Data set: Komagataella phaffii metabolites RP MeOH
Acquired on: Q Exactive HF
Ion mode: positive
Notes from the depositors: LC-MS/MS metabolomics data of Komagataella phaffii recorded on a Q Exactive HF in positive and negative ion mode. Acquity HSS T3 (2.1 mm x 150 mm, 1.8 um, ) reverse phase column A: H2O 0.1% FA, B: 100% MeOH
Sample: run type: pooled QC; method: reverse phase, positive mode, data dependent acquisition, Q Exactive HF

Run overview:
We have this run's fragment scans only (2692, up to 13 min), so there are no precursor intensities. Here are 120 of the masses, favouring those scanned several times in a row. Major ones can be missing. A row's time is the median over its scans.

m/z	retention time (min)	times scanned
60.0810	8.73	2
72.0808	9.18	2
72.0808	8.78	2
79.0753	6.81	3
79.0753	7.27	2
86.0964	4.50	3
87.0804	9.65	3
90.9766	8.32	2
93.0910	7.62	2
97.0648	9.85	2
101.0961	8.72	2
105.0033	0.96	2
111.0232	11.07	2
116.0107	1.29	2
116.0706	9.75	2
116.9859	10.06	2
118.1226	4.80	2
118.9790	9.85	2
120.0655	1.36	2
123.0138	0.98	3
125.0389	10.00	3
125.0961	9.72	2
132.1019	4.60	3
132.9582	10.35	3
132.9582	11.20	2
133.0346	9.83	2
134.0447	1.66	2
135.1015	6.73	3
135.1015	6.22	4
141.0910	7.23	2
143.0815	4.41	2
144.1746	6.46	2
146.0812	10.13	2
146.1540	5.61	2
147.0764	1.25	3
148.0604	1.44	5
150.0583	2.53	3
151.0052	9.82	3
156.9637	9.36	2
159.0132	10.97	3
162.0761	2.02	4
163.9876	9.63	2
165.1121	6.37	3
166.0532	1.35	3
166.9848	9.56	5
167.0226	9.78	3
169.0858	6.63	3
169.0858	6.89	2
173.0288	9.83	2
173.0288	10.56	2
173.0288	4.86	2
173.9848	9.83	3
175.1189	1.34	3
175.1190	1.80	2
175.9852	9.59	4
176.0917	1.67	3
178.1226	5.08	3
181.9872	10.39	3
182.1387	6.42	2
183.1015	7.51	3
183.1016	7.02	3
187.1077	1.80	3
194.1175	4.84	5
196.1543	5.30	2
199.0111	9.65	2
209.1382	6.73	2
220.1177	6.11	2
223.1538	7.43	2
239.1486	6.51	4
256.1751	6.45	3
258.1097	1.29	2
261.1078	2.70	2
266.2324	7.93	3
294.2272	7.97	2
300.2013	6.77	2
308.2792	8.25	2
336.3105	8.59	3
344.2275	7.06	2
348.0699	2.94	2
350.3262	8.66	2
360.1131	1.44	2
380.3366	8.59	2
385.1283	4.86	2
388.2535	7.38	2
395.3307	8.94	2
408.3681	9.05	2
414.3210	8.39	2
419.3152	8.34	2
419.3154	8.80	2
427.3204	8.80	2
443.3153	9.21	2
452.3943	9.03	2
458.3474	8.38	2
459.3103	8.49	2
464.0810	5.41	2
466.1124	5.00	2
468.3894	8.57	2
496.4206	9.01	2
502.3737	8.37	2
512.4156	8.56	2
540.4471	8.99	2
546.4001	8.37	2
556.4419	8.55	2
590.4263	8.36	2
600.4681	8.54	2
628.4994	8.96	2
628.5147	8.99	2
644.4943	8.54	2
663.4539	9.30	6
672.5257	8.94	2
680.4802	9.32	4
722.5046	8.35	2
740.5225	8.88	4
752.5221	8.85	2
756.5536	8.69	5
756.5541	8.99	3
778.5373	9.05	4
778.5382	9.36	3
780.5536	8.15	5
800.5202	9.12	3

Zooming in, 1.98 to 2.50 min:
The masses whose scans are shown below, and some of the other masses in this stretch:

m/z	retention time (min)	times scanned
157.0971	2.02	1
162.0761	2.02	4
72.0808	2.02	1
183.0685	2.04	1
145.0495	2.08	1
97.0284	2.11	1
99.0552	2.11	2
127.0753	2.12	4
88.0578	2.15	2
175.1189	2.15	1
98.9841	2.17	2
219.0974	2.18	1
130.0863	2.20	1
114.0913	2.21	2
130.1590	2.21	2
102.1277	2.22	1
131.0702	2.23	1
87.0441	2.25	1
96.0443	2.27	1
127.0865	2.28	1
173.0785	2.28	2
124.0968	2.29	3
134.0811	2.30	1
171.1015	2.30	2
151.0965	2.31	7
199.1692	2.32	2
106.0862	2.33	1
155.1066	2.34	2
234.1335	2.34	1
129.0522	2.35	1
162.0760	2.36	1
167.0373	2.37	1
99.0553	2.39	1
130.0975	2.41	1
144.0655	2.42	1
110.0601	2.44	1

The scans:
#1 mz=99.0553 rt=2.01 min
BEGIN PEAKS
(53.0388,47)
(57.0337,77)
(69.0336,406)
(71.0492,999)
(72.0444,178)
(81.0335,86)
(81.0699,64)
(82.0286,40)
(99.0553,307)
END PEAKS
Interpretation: Likely formula C4H6N2O ([M+H]+, ion C4H7N2O+).

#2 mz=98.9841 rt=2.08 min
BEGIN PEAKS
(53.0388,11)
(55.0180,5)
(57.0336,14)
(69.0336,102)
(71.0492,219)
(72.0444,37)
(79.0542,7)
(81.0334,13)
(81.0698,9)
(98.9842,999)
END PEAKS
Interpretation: Formula: undetermined. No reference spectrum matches.

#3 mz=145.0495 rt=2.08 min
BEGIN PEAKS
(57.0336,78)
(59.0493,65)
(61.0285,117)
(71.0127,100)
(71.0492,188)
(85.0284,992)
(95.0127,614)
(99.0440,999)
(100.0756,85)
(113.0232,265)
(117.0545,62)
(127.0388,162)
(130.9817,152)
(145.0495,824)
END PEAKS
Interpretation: Composition C6H9O4+; not identified further.
Fragment ions: 145.0495: C6H9O4+ (precursor); 127.0388: C6H7O3+ (H2O lost); 117.0545: C5H9O3+ (CO lost); 113.0232: C5H5O3+ (CH4O lost); 99.0440: C5H7O2+ (CH2O2 lost); 95.0127: C5H3O2+; 85.0284: C4H5O2+ (C2H4O2 lost); 71.0492: C4H7O+ (C2H2O3 lost); 71.0127: C3H3O2+ (C3H6O2 lost); 61.0285: C2H5O2+ (C4H4O2 lost); 59.0493: C3H7O+ (C3H2O3 lost); 57.0336: C3H5O+ (C3H4O3 lost)

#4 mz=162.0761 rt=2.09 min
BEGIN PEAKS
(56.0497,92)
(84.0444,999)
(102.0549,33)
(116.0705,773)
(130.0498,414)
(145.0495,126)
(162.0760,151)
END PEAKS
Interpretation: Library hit: Glutamic acid gamma methyl ester; C6H11NO4; [M+H]+; O=C(CCC(N)C(=O)O)OC.
Fragment ions: 162.0760: C6H12NO4+ (precursor); 145.0495: C6H9O4+ (NH3 lost); 130.0498: C5H8NO3+ (CH4O lost); 116.0705: C5H10NO2+ (CH2O2 lost); 102.0549: C4H8NO2+ (*CCC(N)C(=O)O); 84.0444: C4H6NO+ (C2H6O3 lost); 56.0497: C3H6N+

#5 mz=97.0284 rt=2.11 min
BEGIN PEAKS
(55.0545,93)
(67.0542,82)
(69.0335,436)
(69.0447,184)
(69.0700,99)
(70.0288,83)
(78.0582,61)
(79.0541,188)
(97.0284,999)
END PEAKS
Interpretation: Likely formula C5H4O2 ([M+H]+, ion C5H5O2+).

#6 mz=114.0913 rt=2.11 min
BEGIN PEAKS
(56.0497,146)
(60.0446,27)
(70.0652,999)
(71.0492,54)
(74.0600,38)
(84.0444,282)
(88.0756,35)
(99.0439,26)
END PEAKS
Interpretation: Composition C6H12NO+; not identified further.
Fragment ions: 84.0444: C4H6NO+ (C2H6 lost); 71.0492: C4H7O+ (C2H5N lost); 70.0652: C4H8N+ (C2H4O lost); 56.0497: C3H6N+ (C3H6O lost)

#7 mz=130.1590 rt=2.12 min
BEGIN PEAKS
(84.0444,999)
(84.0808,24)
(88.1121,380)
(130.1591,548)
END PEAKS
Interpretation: Composition C8H20N+; not identified further.

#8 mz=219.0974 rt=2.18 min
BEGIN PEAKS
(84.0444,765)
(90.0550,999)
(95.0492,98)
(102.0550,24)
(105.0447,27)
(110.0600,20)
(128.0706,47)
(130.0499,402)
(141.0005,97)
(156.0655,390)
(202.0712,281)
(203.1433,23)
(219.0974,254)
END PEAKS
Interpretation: [M+H]+ of C8H14N2O5, probably gamma-glutamyl-beta-alanine, NC(CCC(=O)NCCC(=O)O)C(=O)O. Likely class: Carboxylic acids and derivatives.
Fragment ions: 219.0974: C8H15N2O5+ (precursor); 202.0712: C8H12NO5+ (NH3 lost); 156.0655: C7H10NO3+ (CH5NO2 lost); 130.0499: C5H8NO3+ (C3H7NO2 lost); 128.0706: C6H10NO2+ (C2H5NO3 lost); 95.0492: C6H7O+; 90.0550: C3H8NO2+; 84.0444: C4H6NO+
Ranked candidates for C8H14N2O5 [M+H]+: gamma-glutamyl-beta-alanine, NC(CCC(=O)NCCC(=O)O)C(=O)O, p=0.78; CC(NC(=O)CCC(N)C(=O)O)C(=O)O, p=0.04; none of these, p=0.18

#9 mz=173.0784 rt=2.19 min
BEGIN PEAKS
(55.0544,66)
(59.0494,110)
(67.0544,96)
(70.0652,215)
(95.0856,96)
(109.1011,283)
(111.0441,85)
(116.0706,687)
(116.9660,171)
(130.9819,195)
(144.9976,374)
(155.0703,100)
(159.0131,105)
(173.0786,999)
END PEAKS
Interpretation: Small ions: 116.0706 C5H10NO2+, 70.0652 C4H8N+, 59.0494 C3H7O+. Often a marker: 70.0652 (proline immonium); isomers are possible. Formula: undetermined. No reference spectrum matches.

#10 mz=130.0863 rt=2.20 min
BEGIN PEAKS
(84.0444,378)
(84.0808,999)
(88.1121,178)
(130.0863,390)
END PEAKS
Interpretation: Tentatively Pipecolic acid, O=C(O)C1CCCCN1 (C6H11NO2, [M+H]+). Likely class: Carboxylic acids and derivatives.
Fragment ions: 130.0863: C6H12NO2+ (precursor); 84.0808: C5H10N+ (CH2O2 lost); 84.0444: C4H6NO+ (C2H6O lost)
Ranked candidates for C6H11NO2 [M+H]+: Pipecolic acid, O=C(O)C1CCCCN1, p=0.69; none of these, p=0.31

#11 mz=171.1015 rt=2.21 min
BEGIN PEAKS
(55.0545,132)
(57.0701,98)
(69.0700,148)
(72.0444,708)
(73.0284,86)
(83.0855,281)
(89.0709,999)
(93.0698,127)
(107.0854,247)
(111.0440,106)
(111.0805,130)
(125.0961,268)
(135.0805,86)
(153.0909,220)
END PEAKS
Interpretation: Likely formula C9H14O3 ([M+H]+, ion C9H15O3+).

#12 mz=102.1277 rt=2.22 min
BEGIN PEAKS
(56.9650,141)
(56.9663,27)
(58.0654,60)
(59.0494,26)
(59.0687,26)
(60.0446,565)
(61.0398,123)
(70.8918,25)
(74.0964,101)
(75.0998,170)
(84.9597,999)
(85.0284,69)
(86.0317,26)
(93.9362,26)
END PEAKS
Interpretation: Likely formula C6H15N ([M+H]+, ion C6H16N+). Some main peaks are unassigned, so the spectrum may be mixed.

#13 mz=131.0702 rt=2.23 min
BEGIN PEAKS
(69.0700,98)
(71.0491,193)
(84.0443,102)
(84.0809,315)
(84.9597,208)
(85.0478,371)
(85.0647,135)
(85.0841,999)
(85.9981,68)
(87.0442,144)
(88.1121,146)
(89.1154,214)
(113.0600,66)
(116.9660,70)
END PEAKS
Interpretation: Precursor loses CH2O2 to 85.0647, C2H4O2 to 71.0491. Small ions: 113.0600 C6H9O2+, 87.0442 C4H7O2+, 85.0647 C5H9O+, 84.0443 C4H6NO+, 71.0491 C4H7O+, 69.0700 C5H9+. Formula: undetermined. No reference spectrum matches.

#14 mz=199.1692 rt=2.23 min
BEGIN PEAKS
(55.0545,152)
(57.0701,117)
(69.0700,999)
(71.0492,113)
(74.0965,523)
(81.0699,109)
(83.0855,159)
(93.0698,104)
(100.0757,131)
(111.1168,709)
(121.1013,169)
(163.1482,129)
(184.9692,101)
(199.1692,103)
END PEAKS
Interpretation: Likely formula C12H22O2 ([M+H]+, ion C12H23O2+).
Fragment ions: 199.1692: C12H23O2+ (precursor); 163.1482: C12H19+ (2 H2O lost); 121.1013: C9H13+; 111.1168: C8H15+ (C4H8O2 lost); 93.0698: C7H9+; 83.0855: C6H11+; 81.0699: C6H9+; 71.0492: C4H7O+; 69.0700: C5H9+; 57.0701: C4H9+; 55.0545: C4H7+

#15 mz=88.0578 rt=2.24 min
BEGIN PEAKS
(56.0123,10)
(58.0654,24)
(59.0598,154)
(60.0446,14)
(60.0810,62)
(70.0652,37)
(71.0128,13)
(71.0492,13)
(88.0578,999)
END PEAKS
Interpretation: Formula: undetermined. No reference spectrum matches.

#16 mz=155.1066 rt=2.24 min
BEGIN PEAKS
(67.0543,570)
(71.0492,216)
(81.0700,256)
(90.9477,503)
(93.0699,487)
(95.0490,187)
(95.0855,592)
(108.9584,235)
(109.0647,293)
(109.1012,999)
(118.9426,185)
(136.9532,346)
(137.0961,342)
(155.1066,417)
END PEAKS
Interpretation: Likely formula C9H14O2 ([M+H]+, ion C9H15O2+).
Fragment ions: 155.1066: C9H15O2+ (precursor); 137.0961: C9H13O+ (H2O lost); 109.1012: C8H13+ (CH2O2 lost); 109.0647: C7H9O+ (C2H6O lost); 95.0855: C7H11+ (C2H4O2 lost); 95.0490: C6H7O+ (C3H8O lost); 93.0699: C7H9+ (C2H6O2 lost); 81.0700: C6H9+ (C3H6O2 lost); 71.0492: C4H7O+ (C5H8O lost); 67.0543: C5H7+ (C4H8O2 lost)

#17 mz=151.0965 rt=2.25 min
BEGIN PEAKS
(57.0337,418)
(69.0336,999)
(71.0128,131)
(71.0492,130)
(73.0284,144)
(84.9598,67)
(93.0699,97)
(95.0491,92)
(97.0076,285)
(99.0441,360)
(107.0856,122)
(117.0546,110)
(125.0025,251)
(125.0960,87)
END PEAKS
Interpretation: Likely formula C6H14O4 ([M+H]+, ion C6H15O4+).
Fragment ions: 117.0546: C5H9O3+; 99.0441: C5H7O2+; 73.0284: C3H5O2+; 71.0492: C4H7O+; 71.0128: C3H3O2+; 69.0336: C4H5O+; 57.0337: C3H5O+

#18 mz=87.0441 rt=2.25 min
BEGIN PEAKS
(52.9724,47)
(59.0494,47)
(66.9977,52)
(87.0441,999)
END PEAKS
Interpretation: Likely formula C4H6O2 ([M+H]+, ion C4H7O2+).

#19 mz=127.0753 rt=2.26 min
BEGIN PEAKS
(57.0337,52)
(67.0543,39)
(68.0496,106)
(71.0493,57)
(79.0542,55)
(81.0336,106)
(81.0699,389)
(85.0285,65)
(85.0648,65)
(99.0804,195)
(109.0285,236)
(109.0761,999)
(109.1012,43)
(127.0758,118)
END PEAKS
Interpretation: Composition C7H11O2+; not identified further. This scan alone may not settle the call.

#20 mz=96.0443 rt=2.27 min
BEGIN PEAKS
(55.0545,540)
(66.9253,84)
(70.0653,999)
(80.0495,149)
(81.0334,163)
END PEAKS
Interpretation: Composition C5H6NO+; not identified further. Some main peaks are unassigned, so the spectrum may be mixed.

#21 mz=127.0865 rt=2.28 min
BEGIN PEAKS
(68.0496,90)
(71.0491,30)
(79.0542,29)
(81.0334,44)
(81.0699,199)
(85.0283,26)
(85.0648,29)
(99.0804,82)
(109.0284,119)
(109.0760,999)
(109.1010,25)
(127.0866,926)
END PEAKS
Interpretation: Likely formula C6H10N2O ([M+H]+, ion C6H11N2O+).
Fragment ions: 127.0866: C6H11N2O+ (precursor); 109.0760: C6H9N2+ (H2O lost); 81.0334: C5H5O+ (CH6N2 lost); 68.0496: C4H6N+ (C2H5NO lost)

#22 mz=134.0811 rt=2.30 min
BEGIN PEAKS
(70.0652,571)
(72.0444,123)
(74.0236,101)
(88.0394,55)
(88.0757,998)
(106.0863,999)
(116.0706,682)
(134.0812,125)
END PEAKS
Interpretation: N,N-Bis(2-hydroxyethyl)formamide, C5H11NO3, [M+H]+, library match (level 2). SMILES O=CN(CCO)CCO.
Fragment ions: 134.0812: C5H12NO3+ (precursor); 116.0706: C5H10NO2+ (H2O lost); 106.0863: C4H12NO2+ (CO lost); 88.0757: C4H10NO+ (CH2O2 lost); 72.0444: C3H6NO+ (C2H6O2 lost); 70.0652: C4H8N+ (CH2O2 + H2O lost)

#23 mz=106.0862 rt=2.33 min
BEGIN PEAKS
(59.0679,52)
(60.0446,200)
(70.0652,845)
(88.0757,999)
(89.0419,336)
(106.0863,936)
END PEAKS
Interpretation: Composition C4H12NO2+; not identified further. Likely class: Organonitrogen compounds. Possibly formed in the source.
Fragment ions: 106.0863: C4H12NO2+ (precursor); 88.0757: C4H10NO+ (H2O lost); 70.0652: C4H8N+ (2 H2O lost); 60.0446: C2H6NO+ (C2H6O lost)

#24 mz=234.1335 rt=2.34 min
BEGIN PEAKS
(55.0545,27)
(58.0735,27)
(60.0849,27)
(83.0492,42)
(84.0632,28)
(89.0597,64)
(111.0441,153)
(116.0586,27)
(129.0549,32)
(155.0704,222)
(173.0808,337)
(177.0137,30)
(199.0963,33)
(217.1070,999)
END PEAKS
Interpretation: Composition C10H20NO5+; not identified further.
Fragment ions: 217.1070: C10H17O5+ (NH3 lost); 173.0808: C8H13O4+ (C2H7NO lost); 155.0704: C8H11O3+; 111.0441: C6H7O2+; 89.0597: C4H9O2+; 83.0492: C5H7O+

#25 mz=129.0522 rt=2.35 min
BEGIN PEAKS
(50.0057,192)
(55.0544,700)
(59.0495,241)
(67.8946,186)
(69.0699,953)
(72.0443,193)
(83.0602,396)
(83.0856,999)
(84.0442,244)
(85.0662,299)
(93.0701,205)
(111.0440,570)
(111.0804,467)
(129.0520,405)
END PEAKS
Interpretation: Ion formula probably C4H10NaO3+.

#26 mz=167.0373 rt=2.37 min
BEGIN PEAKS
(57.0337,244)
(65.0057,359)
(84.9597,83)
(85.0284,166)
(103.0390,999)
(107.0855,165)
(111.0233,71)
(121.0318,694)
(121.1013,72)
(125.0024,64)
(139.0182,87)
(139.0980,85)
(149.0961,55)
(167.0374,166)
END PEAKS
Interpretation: Likely formula C5H10O4S ([M+H]+, ion C5H11O4S+).
Fragment ions: 167.0374: C5H11O4S+ (precursor); 121.0318: C4H9O2S+ (CH2O2 lost); 103.0390: C4H7O3+ (CH4OS lost); 85.0284: C4H5O2+; 65.0057: CH5OS+; 57.0337: C3H5O+
Ranked candidates for C5H10O4S [M+H]+: 2-hydroxy-4-methylsulfinylbutanoic acid, CS(=O)CCC(O)C(=O)O, p=0.26; none of these, p=0.74

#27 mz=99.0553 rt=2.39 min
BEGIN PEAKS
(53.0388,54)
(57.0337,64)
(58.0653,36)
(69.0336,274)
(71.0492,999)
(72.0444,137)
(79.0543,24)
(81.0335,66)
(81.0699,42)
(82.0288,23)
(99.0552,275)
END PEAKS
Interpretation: Likely formula C4H6N2O ([M+H]+, ion C4H7N2O+).

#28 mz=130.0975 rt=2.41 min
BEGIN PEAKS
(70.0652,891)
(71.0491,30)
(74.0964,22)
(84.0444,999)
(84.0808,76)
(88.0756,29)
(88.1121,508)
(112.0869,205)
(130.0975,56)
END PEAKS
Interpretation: Ion formula probably C5H12N3O+. The call may need more than this one scan.
Fragment ions: 130.0975: C5H12N3O+ (precursor); 112.0869: C5H10N3+ (H2O lost); 84.0444: C4H6NO+ (CH6N2 lost); 70.0652: C4H8N+ (CH4N2O lost)
Ranked candidates for C5H11N3O [M+H]+: 4-guanidinobutanal, N=C(N)NCCCC=O, p=0.13; 2-hydroxypyrrolidine-1-carboximidamide, N=C(N)N1CCCC1O, p=0.03; none of these, p=0.84

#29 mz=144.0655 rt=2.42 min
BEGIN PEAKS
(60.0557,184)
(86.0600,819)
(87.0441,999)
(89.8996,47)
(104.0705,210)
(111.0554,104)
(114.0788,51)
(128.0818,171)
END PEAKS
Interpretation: Likely formula C6H9NO3 ([M+H]+, ion C6H10NO3+).
Fragment ions: 87.0441: C4H7O2+ (C2H3NO lost); 86.0600: C4H8NO+ (C2H2O2 lost)

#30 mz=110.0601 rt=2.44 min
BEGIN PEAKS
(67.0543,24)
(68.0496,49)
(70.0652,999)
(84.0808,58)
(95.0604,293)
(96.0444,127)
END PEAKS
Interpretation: Ion formula probably C6H8NO+. Another ion of the same compound would help confirm this.
Fragment ions: 96.0444: C5H6NO+ (CH2 lost); 68.0496: C4H6N+ (C2H2O lost)

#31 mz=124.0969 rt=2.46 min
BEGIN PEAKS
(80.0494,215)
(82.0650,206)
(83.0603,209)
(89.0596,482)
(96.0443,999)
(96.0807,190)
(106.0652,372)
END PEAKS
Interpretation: Precursor loses H2O + NH3 to 89.0596. Formula: undetermined. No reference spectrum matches.

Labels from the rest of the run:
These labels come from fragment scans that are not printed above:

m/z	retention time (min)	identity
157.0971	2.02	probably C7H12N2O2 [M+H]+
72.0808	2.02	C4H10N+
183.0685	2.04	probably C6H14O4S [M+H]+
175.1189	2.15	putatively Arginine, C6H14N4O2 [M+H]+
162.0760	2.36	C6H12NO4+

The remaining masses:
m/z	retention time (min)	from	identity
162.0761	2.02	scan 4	putatively Glutamic acid gamma methyl ester, C6H11NO4 [M+H]+
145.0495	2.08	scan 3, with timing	probably [M+H-NH3]+ of the molecule that gives 162.0761 (putatively Glutamic acid gamma methyl ester)
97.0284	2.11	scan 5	probably C5H4O2 [M+H]+
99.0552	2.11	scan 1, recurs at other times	probably C4H6N2O [M+H]+ (perhaps background, or a peak's tail)
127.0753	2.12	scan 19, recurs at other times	probably C7H11O2+ (perhaps background, or a peak's tail)
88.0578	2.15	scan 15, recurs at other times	unlabelled (perhaps background, or a peak's tail)
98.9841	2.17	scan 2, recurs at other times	unlabelled (perhaps background, or a peak's tail)
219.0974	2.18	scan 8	likely gamma-glutamyl-beta-alanine, C8H14N2O5 [M+H]+
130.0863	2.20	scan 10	tentatively Pipecolic acid, C6H11NO2 [M+H]+
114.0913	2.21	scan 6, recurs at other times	C6H12NO+ (perhaps background, or a peak's tail)
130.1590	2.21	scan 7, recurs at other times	probably C8H20N+ (perhaps background, or a peak's tail)
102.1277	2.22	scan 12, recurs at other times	probably C6H15N [M+H]+ (the spectrum may be mixed) (perhaps background, or a peak's tail)
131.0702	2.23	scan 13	unlabelled
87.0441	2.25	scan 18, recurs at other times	probably C4H6O2 [M+H]+ (perhaps background, or a peak's tail)
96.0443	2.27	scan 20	probably C5H6NO+ (the spectrum may be mixed)
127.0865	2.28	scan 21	probably C6H10N2O [M+H]+
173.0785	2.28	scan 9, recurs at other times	unlabelled (perhaps background, or a peak's tail)
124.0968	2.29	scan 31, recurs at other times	unlabelled (perhaps background, or a peak's tail)
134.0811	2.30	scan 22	putatively N,N-Bis(2-hydroxyethyl)formamide, C5H11NO3 [M+H]+, usually a lab contaminant
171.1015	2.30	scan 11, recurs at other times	probably C9H14O3 [M+H]+ (perhaps background, or a peak's tail)
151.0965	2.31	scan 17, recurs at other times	probably C6H14O4 [M+H]+ (perhaps background, or a peak's tail)
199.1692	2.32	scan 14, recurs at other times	probably C12H22O2 [M+H]+ (perhaps background, or a peak's tail)
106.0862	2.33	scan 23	C4H12NO2+
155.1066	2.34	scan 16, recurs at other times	probably C9H14O2 [M+H]+ (perhaps background, or a peak's tail)
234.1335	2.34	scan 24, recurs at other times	C10H20NO5+ (perhaps background, or a peak's tail)
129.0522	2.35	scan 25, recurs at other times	tentatively C4H10NaO3+ (perhaps background, or a peak's tail)
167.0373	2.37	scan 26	probably C5H10O4S [M+H]+
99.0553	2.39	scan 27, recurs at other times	probably C4H6N2O [M+H]+ (perhaps background, or a peak's tail)
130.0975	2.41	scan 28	tentatively C5H12N3O+
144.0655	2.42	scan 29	probably C6H9NO3 [M+H]+
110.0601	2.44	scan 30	tentatively C6H8NO+

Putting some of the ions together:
- At 2.02 min, 2 masses probably come from one molecule, putatively Glutamic acid gamma methyl ester (C6H11NO4): 162.0761 [M+H]+ and 145.0495 [M+H-NH3]+.